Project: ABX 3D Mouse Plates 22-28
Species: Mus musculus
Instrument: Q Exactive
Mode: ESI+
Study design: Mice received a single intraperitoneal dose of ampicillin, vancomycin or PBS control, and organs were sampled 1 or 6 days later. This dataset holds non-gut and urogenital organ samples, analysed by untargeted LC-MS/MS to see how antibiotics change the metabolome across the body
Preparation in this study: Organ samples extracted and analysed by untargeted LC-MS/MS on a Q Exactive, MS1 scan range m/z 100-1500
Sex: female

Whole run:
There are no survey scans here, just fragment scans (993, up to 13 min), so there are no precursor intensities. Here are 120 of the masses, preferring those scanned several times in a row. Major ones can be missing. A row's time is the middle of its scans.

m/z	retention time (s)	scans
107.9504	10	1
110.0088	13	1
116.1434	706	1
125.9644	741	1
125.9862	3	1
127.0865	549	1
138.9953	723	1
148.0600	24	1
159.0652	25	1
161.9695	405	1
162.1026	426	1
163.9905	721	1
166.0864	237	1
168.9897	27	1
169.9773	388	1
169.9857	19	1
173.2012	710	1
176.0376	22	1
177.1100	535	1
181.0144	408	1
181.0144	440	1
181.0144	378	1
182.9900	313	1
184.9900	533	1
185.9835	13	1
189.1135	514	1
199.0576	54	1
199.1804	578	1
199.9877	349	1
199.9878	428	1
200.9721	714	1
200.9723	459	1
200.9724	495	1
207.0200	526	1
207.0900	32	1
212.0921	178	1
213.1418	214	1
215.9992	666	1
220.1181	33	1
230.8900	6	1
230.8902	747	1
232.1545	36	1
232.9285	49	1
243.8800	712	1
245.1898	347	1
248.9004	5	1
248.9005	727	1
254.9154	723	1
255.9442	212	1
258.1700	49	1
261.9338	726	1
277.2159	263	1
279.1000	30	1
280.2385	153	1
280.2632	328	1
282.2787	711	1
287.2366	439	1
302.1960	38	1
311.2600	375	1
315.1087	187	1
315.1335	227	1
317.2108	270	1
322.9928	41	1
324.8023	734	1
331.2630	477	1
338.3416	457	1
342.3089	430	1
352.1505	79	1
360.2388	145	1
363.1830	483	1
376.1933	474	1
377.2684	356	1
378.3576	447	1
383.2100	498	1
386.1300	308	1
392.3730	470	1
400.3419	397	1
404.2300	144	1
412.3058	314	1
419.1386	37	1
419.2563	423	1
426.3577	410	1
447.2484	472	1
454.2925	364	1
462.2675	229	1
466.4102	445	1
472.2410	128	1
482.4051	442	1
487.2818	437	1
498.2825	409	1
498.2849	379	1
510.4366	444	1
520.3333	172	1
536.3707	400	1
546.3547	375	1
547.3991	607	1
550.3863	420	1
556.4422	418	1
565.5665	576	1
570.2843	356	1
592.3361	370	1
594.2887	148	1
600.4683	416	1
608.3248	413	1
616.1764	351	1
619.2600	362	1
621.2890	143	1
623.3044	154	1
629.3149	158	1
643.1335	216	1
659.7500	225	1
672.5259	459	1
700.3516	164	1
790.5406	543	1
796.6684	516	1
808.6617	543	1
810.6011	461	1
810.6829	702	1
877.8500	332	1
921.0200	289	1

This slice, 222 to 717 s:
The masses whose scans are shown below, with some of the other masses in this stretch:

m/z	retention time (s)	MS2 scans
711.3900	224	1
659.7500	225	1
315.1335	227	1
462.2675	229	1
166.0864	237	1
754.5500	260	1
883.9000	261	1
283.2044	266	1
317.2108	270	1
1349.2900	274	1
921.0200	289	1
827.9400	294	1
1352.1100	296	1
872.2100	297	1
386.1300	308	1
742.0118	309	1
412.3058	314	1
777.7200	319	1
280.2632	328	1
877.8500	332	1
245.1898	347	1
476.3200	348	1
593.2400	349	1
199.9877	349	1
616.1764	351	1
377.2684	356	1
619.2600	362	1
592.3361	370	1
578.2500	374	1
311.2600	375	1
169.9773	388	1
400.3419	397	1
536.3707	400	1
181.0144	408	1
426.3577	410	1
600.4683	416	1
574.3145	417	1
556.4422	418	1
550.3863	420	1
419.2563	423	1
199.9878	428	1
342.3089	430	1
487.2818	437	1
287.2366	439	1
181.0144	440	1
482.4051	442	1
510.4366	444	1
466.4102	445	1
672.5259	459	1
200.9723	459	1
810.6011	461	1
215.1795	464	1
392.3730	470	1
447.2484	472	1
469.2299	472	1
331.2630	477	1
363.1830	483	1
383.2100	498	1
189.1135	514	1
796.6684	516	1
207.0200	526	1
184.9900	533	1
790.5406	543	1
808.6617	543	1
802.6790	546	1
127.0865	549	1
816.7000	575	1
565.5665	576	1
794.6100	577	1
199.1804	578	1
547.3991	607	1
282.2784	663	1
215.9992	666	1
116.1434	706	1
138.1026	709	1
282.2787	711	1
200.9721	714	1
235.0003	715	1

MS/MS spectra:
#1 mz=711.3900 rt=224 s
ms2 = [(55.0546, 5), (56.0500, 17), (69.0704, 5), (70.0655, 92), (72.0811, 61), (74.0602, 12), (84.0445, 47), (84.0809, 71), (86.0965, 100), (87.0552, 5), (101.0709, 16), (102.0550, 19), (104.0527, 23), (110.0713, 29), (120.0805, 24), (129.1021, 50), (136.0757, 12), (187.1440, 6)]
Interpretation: Fragments with one fitting formula: 136.0757 C8H10NO+, 129.1021 C6H13N2O+, 120.0805 C8H10N+, 110.0713 C5H8N3+, 102.0550 C4H8NO2+, 101.0709 C4H9N2O+, 87.0552 C3H7N2O+, 86.0965 C5H12N+, 84.0809 C5H10N+, 84.0445 C4H6NO+, 74.0602 C3H8NO+, 72.0811 C4H10N+, 70.0655 C4H8N+, 69.0704 C5H9+, 56.0500 C3H6N+, 55.0546 C4H7+. Possible markers: 120.0805 (phenylalanine immonium), 110.0713 (histidine immonium), 86.0965 (leucine or isoleucine immonium).

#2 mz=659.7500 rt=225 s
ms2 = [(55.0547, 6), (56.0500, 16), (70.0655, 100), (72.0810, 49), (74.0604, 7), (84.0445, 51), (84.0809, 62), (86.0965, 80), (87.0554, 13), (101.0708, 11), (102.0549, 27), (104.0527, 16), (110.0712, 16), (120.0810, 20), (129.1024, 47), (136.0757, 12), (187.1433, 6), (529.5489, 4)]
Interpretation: Fragments with one fitting formula: 136.0757 C8H10NO+, 129.1024 C6H13N2O+, 120.0810 C8H10N+, 110.0712 C5H8N3+, 102.0549 C4H8NO2+, 101.0708 C4H9N2O+, 87.0554 C3H7N2O+, 86.0965 C5H12N+, 84.0809 C5H10N+, 84.0445 C4H6NO+, 74.0604 C3H8NO+, 72.0810 C4H10N+, 70.0655 C4H8N+, 56.0500 C3H6N+, 55.0547 C4H7+. Possible markers: 120.0810 (phenylalanine immonium), 110.0712 (histidine immonium), 86.0965 (leucine or isoleucine immonium).

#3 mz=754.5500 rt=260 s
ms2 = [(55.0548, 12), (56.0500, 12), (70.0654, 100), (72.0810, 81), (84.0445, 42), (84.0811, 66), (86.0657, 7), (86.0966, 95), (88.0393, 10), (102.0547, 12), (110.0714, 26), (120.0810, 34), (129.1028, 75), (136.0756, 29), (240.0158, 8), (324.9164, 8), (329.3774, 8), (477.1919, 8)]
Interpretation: Fragments with one fitting formula: 136.0756 C8H10NO+, 129.1028 C6H13N2O+, 120.0810 C8H10N+, 110.0714 C5H8N3+, 102.0547 C4H8NO2+, 88.0393 C3H6NO2+, 86.0966 C5H12N+, 84.0811 C5H10N+, 84.0445 C4H6NO+, 72.0810 C4H10N+, 70.0654 C4H8N+, 56.0500 C3H6N+, 55.0548 C4H7+. Possible markers: 136.0756 (tyrosine immonium), 120.0810 (phenylalanine immonium), 110.0714 (histidine immonium).

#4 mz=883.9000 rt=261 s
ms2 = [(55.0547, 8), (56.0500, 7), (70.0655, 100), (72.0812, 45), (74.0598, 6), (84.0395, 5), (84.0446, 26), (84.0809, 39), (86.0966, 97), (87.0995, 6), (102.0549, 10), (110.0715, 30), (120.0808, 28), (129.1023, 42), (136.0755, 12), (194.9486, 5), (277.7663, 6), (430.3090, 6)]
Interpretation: Fragments with one fitting formula: 136.0755 C8H10NO+, 129.1023 C6H13N2O+, 120.0808 C8H10N+, 110.0715 C5H8N3+, 102.0549 C4H8NO2+, 86.0966 C5H12N+, 84.0809 C5H10N+, 84.0446 C4H6NO+, 74.0598 C3H8NO+, 72.0812 C4H10N+, 70.0655 C4H8N+, 56.0500 C3H6N+, 55.0547 C4H7+. Possible markers: 120.0808 (phenylalanine immonium), 110.0715 (histidine immonium), 86.0966 (leucine or isoleucine immonium).

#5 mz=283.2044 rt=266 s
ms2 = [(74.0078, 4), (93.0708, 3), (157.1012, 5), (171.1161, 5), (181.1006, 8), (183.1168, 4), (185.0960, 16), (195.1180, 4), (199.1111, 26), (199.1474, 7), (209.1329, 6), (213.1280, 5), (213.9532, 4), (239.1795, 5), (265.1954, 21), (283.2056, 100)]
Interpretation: Tentative composition C20H27O+. Confidence 0.87.
Peak formulas, by exact mass:
93.0708 = C7H9+
157.1012 = C12H13+
171.1161 = C13H15+
181.1006 = C14H13+
183.1168 = C14H15+
185.0960 = C13H13O+ loss of C7H14
199.1111 = C14H15O+ loss of C6H12
199.1474 = C15H19+ loss of C5H8O
209.1329 = C16H17+ loss of C4H10O
213.1280 = C15H17O+ loss of C5H10
239.1795 = C18H23+ loss of C2H4O
265.1954 = C20H25+ loss of H2O
283.2056 = precursor

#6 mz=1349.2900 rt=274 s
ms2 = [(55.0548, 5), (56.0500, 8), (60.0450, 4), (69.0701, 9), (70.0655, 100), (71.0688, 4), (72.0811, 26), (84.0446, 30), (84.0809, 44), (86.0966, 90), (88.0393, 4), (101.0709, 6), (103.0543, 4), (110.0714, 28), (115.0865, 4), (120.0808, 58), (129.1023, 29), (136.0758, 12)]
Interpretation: Fragments with one fitting formula: 136.0758 C8H10NO+, 129.1023 C6H13N2O+, 120.0808 C8H10N+, 110.0714 C5H8N3+, 101.0709 C4H9N2O+, 86.0966 C5H12N+, 84.0809 C5H10N+, 84.0446 C4H6NO+, 72.0811 C4H10N+, 70.0655 C4H8N+, 69.0701 C5H9+, 56.0500 C3H6N+, 55.0548 C4H7+. Possible markers: 120.0808 (phenylalanine immonium), 110.0714 (histidine immonium), 86.0966 (leucine or isoleucine immonium).

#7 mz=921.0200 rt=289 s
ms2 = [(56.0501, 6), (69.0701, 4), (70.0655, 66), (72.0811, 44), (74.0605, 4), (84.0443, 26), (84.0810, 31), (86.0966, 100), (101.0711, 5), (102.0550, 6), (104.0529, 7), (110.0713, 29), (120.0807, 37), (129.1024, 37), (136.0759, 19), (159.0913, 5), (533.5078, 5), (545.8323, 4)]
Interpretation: Fragments with one fitting formula: 136.0759 C8H10NO+, 129.1024 C6H13N2O+, 120.0807 C8H10N+, 110.0713 C5H8N3+, 102.0550 C4H8NO2+, 86.0966 C5H12N+, 84.0810 C5H10N+, 84.0443 C4H6NO+, 72.0811 C4H10N+, 70.0655 C4H8N+, 56.0501 C3H6N+. Possible markers: 136.0759 (tyrosine immonium), 120.0807 (phenylalanine immonium), 110.0713 (histidine immonium).

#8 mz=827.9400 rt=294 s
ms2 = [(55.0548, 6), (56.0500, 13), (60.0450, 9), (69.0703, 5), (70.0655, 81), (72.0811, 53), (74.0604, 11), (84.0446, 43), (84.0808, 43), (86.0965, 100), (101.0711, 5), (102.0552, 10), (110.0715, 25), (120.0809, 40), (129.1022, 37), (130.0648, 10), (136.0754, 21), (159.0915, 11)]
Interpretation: Fragments with one fitting formula: 159.0915 C10H11N2+, 130.0648 C9H8N+, 129.1022 C6H13N2O+, 120.0809 C8H10N+, 110.0715 C5H8N3+, 102.0552 C4H8NO2+, 101.0711 C4H9N2O+, 86.0965 C5H12N+, 84.0808 C5H10N+, 84.0446 C4H6NO+, 74.0604 C3H8NO+, 72.0811 C4H10N+, 70.0655 C4H8N+, 60.0450 C2H6NO+, 56.0500 C3H6N+, 55.0548 C4H7+. Possible markers: 120.0809 (phenylalanine immonium), 110.0715 (histidine immonium), 86.0965 (leucine or isoleucine immonium).

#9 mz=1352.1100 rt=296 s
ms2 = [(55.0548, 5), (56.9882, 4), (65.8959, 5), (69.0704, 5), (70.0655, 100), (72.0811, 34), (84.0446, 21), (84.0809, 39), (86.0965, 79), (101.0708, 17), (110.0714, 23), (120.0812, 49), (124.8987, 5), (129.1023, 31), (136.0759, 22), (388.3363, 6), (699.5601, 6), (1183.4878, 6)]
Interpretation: Fragments with one fitting formula: 136.0759 C8H10NO+, 129.1023 C6H13N2O+, 120.0812 C8H10N+, 110.0714 C5H8N3+, 101.0708 C4H9N2O+, 86.0965 C5H12N+, 84.0809 C5H10N+, 84.0446 C4H6NO+, 72.0811 C4H10N+, 70.0655 C4H8N+. Possible markers: 136.0759 (tyrosine immonium), 120.0812 (phenylalanine immonium), 110.0714 (histidine immonium).

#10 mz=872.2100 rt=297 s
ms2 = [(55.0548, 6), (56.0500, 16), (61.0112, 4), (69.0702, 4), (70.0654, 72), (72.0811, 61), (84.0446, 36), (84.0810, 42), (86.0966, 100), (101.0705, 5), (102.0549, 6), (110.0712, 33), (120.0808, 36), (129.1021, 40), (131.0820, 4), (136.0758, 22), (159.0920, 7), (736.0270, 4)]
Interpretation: Fragments with one fitting formula: 159.0920 C10H11N2+, 136.0758 C8H10NO+, 120.0808 C8H10N+, 110.0712 C5H8N3+, 102.0549 C4H8NO2+, 101.0705 C4H9N2O+, 86.0966 C5H12N+, 84.0810 C5H10N+, 84.0446 C4H6NO+, 72.0811 C4H10N+, 70.0654 C4H8N+, 56.0500 C3H6N+, 55.0548 C4H7+. Possible markers: 136.0758 (tyrosine immonium), 120.0808 (phenylalanine immonium), 110.0712 (histidine immonium).

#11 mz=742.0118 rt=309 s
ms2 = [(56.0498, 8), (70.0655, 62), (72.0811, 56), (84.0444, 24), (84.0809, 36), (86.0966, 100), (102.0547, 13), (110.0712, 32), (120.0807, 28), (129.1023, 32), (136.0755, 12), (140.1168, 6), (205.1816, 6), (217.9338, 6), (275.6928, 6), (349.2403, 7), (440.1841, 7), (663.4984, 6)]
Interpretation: Fragments with one fitting formula: 129.1023 C6H13N2O+, 120.0807 C8H10N+, 110.0712 C5H8N3+, 102.0547 C4H8NO2+, 86.0966 C5H12N+, 84.0809 C5H10N+, 84.0444 C4H6NO+, 72.0811 C4H10N+, 70.0655 C4H8N+, 56.0498 C3H6N+. Possible markers: 120.0807 (phenylalanine immonium), 110.0712 (histidine immonium), 86.0966 (leucine or isoleucine immonium).

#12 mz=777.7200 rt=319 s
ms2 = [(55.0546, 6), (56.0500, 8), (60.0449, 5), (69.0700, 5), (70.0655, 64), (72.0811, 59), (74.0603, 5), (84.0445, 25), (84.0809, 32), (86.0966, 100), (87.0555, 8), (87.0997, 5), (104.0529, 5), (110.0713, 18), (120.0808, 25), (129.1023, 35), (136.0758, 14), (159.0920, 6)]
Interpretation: Fragments with one fitting formula: 159.0920 C10H11N2+, 136.0758 C8H10NO+, 129.1023 C6H13N2O+, 120.0808 C8H10N+, 110.0713 C5H8N3+, 87.0555 C3H7N2O+, 86.0966 C5H12N+, 84.0809 C5H10N+, 84.0445 C4H6NO+, 72.0811 C4H10N+, 70.0655 C4H8N+, 69.0700 C5H9+, 56.0500 C3H6N+, 55.0546 C4H7+. Possible markers: 120.0808 (phenylalanine immonium), 110.0713 (histidine immonium), 86.0966 (leucine or isoleucine immonium).

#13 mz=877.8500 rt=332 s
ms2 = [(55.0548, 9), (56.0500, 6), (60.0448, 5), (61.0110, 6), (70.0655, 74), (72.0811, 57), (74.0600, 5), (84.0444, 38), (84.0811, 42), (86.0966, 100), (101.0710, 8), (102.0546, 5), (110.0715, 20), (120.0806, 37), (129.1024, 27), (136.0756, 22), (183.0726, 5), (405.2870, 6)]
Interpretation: Fragments with one fitting formula: 136.0756 C8H10NO+, 129.1024 C6H13N2O+, 120.0806 C8H10N+, 110.0715 C5H8N3+, 102.0546 C4H8NO2+, 101.0710 C4H9N2O+, 86.0966 C5H12N+, 84.0811 C5H10N+, 84.0444 C4H6NO+, 72.0811 C4H10N+, 70.0655 C4H8N+, 60.0448 C2H6NO+, 56.0500 C3H6N+, 55.0548 C4H7+. Possible markers: 136.0756 (tyrosine immonium), 120.0806 (phenylalanine immonium), 110.0715 (histidine immonium).

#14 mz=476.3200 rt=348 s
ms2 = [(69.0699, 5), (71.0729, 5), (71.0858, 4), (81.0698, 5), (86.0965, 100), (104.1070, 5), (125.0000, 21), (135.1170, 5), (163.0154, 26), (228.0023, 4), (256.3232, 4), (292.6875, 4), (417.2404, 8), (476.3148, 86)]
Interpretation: Fragments with one fitting formula: 86.0965 C5H12N+, 81.0698 C6H9+. Possible markers: 86.0965 (leucine or isoleucine immonium).

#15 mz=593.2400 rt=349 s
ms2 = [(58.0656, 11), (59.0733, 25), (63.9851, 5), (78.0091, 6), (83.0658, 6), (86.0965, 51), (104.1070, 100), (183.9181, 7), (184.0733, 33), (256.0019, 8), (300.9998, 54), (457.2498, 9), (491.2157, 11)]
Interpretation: Fragments with one fitting formula: 104.1070 C5H14NO+, 86.0965 C5H12N+, 58.0656 C3H8N+. Possible markers: 104.1070 (choline).

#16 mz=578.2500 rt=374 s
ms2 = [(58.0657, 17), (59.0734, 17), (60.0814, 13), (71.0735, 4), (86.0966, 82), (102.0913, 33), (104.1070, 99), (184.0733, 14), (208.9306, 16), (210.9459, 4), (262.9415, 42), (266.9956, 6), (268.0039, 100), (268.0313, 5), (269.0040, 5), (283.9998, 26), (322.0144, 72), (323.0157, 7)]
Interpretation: Fragments with one fitting formula: 104.1070 C5H14NO+, 102.0913 C5H12NO+, 86.0966 C5H12N+, 60.0814 C3H10N+, 58.0657 C3H8N+. Possible markers: 104.1070 (choline).

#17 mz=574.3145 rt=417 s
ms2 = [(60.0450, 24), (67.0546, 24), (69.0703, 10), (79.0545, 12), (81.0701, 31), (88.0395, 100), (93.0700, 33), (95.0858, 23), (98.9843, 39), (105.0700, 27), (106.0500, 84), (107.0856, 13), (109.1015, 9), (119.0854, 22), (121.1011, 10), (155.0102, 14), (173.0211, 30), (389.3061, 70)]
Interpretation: Tentatively the lipid LPS 22:4 (C28H48NO9P, [M+H]+). Confidence 0.67.
Peak formulas, by exact mass:
60.0450 = C2H6NO+
67.0546 = C5H7+
69.0703 = C5H9+
79.0545 = C6H7+
81.0701 = C6H9+
88.0395 = C3H6NO2+
93.0700 = C7H9+
95.0858 = C7H11+
98.9843 = H4O4P+
105.0700 = C8H9+
106.0500 = C3H8NO3+
107.0856 = C8H11+
109.1015 = C8H13+
119.0854 = C9H11+
121.1011 = C9H13+
155.0102 = C3H8O5P+
173.0211 = C3H10O6P+
389.3061 = C25H41O3+

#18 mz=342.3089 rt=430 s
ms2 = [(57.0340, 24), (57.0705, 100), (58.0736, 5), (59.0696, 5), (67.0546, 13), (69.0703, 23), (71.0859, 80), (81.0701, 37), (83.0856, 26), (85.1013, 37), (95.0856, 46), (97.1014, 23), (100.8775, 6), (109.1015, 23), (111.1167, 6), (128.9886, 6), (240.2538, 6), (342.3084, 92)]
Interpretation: Tentative composition C21H41O3+. What was isolated is the M+1 isotope of that ion. Confidence 0.88.

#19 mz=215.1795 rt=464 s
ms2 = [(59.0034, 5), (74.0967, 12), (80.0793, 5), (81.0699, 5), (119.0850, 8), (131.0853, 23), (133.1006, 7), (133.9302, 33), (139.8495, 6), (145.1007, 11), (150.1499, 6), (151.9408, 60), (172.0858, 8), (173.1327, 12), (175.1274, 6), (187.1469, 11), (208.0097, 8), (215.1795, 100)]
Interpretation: The ion is C16H23+. This scan alone may not settle the call.

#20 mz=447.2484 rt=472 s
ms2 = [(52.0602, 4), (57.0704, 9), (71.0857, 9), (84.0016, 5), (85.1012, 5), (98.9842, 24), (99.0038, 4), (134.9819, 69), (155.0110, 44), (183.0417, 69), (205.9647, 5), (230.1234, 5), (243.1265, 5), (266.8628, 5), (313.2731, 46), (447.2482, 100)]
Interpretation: Tentatively CCCCCCCCCCCCCCCC(=O)OCC(O)COP(=O)(O)OC or a related isomer (C20H41O7P, [M+Na]+). Confidence 0.61. Likely class: Glycerophospholipids.
Peak formulas, by exact mass:
57.0704 = C4H9+
71.0857 = C5H11+
85.1012 = C6H13+
134.9819 = CH5NaO4P+
313.2731 = C19H37O3+
447.2482 = precursor

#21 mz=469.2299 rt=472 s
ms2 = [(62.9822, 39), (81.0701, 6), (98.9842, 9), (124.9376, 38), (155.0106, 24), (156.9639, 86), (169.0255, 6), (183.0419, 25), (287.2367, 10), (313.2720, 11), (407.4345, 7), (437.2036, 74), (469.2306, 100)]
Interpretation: Elutes with scan 20, and the two masses fit one molecule, C20H41O7P, as [M+Na]+ there and [M+2Na-H]+ here. From this scan alone: Mass differences fit CH4O to 437.2036. Fragments with one fitting formula: 81.0701 C6H9+.

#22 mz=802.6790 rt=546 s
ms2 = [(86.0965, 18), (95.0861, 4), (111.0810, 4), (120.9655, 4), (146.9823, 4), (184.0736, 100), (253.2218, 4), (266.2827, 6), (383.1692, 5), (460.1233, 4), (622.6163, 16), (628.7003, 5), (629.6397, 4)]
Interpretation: Mass differences fit C6H12O6 to 622.6163. Fragments with one fitting formula: 86.0965 C5H12N+.

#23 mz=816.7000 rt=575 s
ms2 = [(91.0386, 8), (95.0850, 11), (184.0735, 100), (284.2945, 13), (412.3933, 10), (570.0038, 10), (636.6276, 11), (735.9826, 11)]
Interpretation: Fragments with one fitting formula: 95.0850 C7H11+, 91.0386 C3H7O3+.

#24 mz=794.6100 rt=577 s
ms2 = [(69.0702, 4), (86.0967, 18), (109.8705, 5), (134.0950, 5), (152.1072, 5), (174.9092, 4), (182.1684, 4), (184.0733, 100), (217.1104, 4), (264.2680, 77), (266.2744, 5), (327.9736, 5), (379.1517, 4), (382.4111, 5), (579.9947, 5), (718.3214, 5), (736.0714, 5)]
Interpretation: Likely formula C46H84NO7P ([M+H]+, ion C46H85NO7P+). Confidence 0.79. Likely class: Glycerophospholipids.
Peak formulas, by exact mass:
69.0702 = C5H9+
86.0967 = C5H12N+
152.1072 = C9H14NO+
184.0733 = C5H15NO4P+
264.2680 = C18H34N+

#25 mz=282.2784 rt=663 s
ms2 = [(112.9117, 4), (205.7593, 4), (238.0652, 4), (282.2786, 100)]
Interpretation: Tentative composition C18H36NO+.

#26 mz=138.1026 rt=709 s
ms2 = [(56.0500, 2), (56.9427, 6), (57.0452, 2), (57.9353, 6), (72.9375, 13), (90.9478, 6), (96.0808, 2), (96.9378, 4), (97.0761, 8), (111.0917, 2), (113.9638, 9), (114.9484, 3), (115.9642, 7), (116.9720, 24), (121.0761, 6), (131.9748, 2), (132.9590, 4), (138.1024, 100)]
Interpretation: The ion is C7H12N3+.

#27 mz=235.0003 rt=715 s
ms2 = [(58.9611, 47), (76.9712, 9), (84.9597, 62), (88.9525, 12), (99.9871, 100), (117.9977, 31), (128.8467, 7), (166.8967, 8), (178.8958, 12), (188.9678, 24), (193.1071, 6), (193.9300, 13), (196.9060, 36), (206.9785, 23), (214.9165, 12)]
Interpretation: Likely inorganic or metal-containing ion. Confidence 0.80.

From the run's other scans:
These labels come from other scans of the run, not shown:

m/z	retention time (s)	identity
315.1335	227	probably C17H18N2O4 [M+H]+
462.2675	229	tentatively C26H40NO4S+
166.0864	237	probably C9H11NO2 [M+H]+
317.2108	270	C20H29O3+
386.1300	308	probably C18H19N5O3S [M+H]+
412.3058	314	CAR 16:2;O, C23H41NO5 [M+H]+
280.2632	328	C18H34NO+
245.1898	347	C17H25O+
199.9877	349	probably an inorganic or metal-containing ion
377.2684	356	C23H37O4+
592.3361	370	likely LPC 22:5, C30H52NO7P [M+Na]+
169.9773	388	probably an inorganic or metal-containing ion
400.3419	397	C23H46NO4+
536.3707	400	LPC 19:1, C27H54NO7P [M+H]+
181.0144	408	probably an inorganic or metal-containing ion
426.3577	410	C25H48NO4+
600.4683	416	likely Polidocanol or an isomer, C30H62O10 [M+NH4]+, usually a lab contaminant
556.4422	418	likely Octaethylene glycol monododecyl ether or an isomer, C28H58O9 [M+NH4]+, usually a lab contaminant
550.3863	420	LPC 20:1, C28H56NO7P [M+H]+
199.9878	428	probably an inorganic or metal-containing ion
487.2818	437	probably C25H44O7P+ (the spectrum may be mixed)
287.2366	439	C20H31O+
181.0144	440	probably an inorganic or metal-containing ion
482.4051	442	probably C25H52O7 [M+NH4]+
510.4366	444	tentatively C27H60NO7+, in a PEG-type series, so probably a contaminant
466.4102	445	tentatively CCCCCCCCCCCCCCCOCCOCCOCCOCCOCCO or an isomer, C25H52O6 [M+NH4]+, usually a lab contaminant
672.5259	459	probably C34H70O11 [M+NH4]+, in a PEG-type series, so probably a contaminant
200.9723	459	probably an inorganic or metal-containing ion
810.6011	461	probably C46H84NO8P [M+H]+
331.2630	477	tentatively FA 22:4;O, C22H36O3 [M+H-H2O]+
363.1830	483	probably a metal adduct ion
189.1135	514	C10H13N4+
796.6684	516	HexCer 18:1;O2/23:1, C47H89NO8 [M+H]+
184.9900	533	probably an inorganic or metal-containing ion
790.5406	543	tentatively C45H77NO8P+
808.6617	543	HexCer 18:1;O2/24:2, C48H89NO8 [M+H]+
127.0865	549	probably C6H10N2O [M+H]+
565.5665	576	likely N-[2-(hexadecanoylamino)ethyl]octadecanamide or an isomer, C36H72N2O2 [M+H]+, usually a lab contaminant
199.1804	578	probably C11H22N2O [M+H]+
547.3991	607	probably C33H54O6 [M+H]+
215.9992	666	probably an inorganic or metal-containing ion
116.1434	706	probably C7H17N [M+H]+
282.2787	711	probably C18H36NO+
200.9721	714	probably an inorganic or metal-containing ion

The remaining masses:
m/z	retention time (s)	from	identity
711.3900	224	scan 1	unknown
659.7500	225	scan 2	unknown
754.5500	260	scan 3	unknown
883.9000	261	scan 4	unknown
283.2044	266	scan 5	tentatively C20H27O+
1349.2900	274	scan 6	unknown
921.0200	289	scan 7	unknown
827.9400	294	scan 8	unknown
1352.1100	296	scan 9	unknown
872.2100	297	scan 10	unknown
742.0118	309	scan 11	unknown
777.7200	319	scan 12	unknown
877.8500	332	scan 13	unknown
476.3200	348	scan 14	unknown
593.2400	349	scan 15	unknown
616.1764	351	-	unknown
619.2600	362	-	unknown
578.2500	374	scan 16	unknown
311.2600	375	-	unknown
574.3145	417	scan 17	tentatively LPS 22:4, C28H48NO9P [M+H]+
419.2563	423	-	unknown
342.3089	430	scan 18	perhaps an isotope peak of C21H41O3+
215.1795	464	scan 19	probably C16H23+
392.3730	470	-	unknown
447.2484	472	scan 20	tentatively CCCCCCCCCCCCCCCC(=O)OCC(O)COP(=O)(O)OC or an isomer, C20H41O7P [M+Na]+
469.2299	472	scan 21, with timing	probably [M+2Na-H]+ of the molecule that gives 447.2484 (tentatively CCCCCCCCCCCCCCCC(=O)OCC(O)COP(=O)(O)OC or an isomer)
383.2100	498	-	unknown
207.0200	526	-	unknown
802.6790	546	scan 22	unknown
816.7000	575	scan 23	unknown
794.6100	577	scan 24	probably C46H84NO7P [M+H]+
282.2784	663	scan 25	tentatively C18H36NO+
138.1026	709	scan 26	probably C7H12N3+
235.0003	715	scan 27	probably an inorganic or metal-containing ion

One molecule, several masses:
- At 472 s, 2 masses probably come from one molecule, tentatively CCCCCCCCCCCCCCCC(=O)OCC(O)COP(=O)(O)OC or an isomer (C20H41O7P): 447.2484 [M+Na]+ and 469.2299 [M+2Na-H]+.